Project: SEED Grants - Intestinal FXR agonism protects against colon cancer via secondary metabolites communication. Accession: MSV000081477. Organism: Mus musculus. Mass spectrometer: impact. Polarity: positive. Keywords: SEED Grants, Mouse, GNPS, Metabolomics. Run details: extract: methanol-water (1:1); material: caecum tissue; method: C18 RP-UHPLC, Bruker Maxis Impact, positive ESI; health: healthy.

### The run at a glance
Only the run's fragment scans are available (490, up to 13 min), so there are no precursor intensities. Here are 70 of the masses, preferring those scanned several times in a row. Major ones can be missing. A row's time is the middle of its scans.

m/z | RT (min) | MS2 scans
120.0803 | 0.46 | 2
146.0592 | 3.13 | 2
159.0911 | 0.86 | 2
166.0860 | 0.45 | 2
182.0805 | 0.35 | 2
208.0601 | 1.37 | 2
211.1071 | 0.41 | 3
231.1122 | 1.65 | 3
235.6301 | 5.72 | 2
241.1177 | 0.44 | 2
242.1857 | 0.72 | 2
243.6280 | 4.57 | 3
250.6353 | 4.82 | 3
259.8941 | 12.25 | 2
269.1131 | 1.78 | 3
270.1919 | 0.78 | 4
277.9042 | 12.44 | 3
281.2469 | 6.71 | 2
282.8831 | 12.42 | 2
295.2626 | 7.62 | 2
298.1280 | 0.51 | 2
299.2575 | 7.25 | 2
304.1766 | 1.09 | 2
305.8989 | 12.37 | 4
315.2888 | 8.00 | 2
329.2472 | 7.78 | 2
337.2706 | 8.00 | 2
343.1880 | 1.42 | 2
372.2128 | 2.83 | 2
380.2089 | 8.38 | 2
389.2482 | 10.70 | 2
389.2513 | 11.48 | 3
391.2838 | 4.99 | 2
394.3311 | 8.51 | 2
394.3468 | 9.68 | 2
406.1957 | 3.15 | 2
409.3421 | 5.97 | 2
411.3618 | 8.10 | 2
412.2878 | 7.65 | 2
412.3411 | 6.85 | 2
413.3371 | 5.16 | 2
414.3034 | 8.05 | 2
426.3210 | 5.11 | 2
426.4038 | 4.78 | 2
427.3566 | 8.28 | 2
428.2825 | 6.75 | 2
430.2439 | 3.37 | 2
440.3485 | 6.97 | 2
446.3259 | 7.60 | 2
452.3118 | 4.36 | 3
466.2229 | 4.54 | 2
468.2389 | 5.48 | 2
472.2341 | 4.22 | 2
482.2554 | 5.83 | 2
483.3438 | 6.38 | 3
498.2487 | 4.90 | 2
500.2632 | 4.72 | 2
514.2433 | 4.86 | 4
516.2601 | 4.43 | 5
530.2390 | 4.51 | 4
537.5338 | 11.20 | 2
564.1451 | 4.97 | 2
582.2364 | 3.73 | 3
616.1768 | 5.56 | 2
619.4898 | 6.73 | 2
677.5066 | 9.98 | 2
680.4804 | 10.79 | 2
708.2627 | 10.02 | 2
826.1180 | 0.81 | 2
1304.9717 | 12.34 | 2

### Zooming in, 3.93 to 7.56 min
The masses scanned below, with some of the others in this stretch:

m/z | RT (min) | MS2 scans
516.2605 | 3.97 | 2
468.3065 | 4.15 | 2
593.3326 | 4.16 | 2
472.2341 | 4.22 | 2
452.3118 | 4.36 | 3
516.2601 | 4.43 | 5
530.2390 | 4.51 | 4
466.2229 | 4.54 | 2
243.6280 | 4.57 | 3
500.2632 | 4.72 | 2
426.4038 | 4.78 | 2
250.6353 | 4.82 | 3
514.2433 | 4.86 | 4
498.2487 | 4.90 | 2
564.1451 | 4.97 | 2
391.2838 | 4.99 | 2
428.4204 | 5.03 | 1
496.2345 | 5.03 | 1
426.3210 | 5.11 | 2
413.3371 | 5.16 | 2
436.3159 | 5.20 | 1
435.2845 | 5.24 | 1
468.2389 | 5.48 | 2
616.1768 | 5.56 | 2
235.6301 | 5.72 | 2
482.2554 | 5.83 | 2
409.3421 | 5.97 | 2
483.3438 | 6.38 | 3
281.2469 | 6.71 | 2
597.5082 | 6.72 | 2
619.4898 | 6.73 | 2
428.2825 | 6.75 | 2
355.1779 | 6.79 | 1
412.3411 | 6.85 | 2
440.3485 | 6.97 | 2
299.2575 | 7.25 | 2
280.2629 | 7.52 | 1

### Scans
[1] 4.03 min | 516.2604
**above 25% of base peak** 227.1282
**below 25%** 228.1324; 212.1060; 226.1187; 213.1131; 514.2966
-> Best ion formula, uncertain: C28H38NO8+. This scan alone may not settle the call.

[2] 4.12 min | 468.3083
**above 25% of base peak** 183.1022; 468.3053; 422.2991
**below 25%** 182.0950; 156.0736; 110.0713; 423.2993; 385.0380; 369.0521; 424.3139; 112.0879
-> Best ion formula, uncertain: C24H42N3O6+. This scan alone may not settle the call.

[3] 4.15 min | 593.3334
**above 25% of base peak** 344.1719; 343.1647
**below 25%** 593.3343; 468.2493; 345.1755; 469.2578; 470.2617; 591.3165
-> Ion C33H45N4O6+, likely [M+H]+ of C33H44N4O6; structure open.
Chance of each structure for C33H44N4O6 [M+H]+:
  CCC1=C(C)C(=O)NC1CC1=NC(=Cc2[nH]c(CC3NC(=O)C(CC)C3C)c(C)c2CCC(=O)O)C(CCC(=O)O)=C1C (in silico), p=0.12
  CCC=C(C)C(Cc1[nH]c(C=C2N=C(CC3NC(=O)C(C)=C3CC)C(C)=C2CCC(=O)O)c(CCC(=O)O)c1C)NC=O, p=0.04
  none of these, p=0.84
Fragment ions:
  593.3343 precursor
  469.2578 C28H37O6+
  344.1719 C19H24N2O4+•
  343.1647 C19H23N2O4+

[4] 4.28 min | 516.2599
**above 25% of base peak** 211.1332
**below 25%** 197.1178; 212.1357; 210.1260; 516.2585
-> Best ion formula, uncertain: C28H38NO8+. This scan alone may not settle the call.

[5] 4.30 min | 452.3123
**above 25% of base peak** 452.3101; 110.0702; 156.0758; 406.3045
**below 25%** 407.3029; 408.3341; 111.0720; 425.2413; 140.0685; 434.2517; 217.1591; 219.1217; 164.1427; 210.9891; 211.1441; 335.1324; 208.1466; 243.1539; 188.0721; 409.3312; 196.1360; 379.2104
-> Ion C24H42N3O5+, likely [M+H]+ of C24H41N3O5; structure open.
Chance of each structure for C24H41N3O5 [M+H]+:
  O=C(O)CCCCCCCCCCCCCCCCC(=O)NC(Cc1cnc[nH]1)C(=O)O (in silico), p=0.14
  none of these, p=0.86
Fragment ions:
  452.3101 precursor
  406.3045 C23H40N3O3+ (loss of CH2O2)
  219.1217 C10H19O5+
  211.1441 C11H19N2O2+
  164.1427 C11H18N+
  156.0758 C6H10N3O2+
  110.0702 C5H8N3+

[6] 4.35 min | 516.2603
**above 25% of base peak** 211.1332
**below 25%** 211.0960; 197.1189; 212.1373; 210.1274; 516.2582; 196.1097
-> Best ion formula, uncertain: C28H38NO8+. This scan alone may not settle the call.

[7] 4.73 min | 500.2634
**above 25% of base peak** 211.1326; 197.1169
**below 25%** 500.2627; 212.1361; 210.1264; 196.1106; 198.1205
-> Best ion formula, uncertain: C31H35N2O4+. What was isolated is the M+1 isotope of that ion.

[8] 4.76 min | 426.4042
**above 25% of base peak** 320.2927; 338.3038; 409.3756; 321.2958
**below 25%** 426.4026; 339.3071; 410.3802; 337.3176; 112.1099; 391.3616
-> Ion C25H52N3O2+, likely [M+H]+ of C25H51N3O2; structure open. Some main peaks are unassigned, so the spectrum may be mixed.

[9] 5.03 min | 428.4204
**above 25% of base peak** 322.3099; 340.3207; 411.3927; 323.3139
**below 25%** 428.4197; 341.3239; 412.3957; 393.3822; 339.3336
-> Ion C25H54N3O2+, likely [M+H]+ of C25H53N3O2; structure open. Some main peaks are unassigned, so the spectrum may be mixed.

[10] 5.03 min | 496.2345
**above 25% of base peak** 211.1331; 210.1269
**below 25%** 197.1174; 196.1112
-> Tentative formulas, best first: C25H38NO7S+, score 0.19; C28H34NO7+, score 0.09.

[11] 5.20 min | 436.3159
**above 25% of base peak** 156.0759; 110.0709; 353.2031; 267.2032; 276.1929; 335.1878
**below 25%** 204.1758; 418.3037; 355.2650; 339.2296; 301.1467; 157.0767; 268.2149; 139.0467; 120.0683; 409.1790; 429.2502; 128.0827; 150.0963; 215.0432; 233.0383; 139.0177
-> Ion C24H42N3O4+, likely [M+H]+ of C24H41N3O4; structure open. Class: Carboxylic acids and derivatives.
Chance of each structure for C24H41N3O4 [M+H]+:
  CCCCCCCCCCC(=O)CCCCCCC(=O)NC(Cc1cnc[nH]1)C(=O)O (in silico), p=0.12
  none of these, p=0.88
Fragment ions:
  418.3037 C24H40N3O3+ (loss of H2O)
  339.2296 C23H31O2+
  156.0759 C6H10N3O2+
  110.0709 C5H8N3+

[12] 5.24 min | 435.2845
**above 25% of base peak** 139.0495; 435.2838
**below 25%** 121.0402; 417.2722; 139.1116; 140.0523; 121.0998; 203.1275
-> Ion C24H39N2O5+, likely [M+H]+ of C24H38N2O5; structure open.
Chance of each structure for C24H38N2O5 [M+H]+:
  O=C(O)CCCCCCCCCCCCCCCCC(=O)Nc1ncccc1C(=O)O (in silico), p=0.11
  none of these, p=0.89
Fragment ions:
  435.2838 precursor
  417.2722 C24H37N2O4+ (loss of H2O)
  203.1275 C10H19O4+
  139.1116 C9H15O+
  139.0495 C6H7N2O2+
  121.0998 C9H13+

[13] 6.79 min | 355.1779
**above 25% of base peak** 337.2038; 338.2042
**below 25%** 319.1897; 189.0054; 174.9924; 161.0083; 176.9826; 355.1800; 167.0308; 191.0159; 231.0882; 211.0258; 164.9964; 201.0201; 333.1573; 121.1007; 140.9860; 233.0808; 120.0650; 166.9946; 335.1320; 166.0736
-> Small ions: 121.1007 C9H13+, 120.0650 C4H10NO3+.

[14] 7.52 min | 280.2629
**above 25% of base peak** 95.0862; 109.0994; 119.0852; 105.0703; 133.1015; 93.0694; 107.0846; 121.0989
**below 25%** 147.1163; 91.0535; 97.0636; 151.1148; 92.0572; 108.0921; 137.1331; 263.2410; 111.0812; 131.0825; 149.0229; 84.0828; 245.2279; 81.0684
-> Best ion formula, uncertain: C18H34NO+. This scan alone may not settle the call.

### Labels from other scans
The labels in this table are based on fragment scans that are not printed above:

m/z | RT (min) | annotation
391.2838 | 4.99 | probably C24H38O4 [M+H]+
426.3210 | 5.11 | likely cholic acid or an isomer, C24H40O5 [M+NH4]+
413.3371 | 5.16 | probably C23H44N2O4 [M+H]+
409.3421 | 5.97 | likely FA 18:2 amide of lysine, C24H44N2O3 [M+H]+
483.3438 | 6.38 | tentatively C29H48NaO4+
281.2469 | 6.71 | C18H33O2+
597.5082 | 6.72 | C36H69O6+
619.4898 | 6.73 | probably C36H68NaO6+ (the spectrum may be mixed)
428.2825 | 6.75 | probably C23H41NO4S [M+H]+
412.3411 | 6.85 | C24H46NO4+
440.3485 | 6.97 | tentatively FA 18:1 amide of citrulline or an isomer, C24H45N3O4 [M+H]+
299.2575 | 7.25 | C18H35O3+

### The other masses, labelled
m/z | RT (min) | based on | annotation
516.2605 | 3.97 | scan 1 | tentatively C28H38NO8+
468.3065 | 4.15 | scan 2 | tentatively C24H42N3O6+
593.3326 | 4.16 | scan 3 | probably C33H44N4O6 [M+H]+
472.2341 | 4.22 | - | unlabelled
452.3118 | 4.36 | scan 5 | probably C24H41N3O5 [M+H]+
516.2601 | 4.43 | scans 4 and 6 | tentatively C28H38NO8+
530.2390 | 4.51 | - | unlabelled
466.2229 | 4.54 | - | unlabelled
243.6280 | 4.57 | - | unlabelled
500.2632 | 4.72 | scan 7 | perhaps an isotope peak of C31H35N2O4+
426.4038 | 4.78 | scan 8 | probably C25H51N3O2 [M+H]+ (the spectrum may be mixed)
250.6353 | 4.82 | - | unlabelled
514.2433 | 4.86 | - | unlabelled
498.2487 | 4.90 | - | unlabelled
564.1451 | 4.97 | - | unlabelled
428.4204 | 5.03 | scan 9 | probably C25H53N3O2 [M+H]+ (the spectrum may be mixed)
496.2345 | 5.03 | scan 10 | unlabelled
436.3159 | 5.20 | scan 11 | probably C24H41N3O4 [M+H]+
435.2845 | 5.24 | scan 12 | probably C24H38N2O5 [M+H]+
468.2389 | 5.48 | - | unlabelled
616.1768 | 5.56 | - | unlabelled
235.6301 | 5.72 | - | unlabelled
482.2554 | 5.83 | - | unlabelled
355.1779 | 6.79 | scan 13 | unlabelled
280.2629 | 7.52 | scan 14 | tentatively C18H34NO+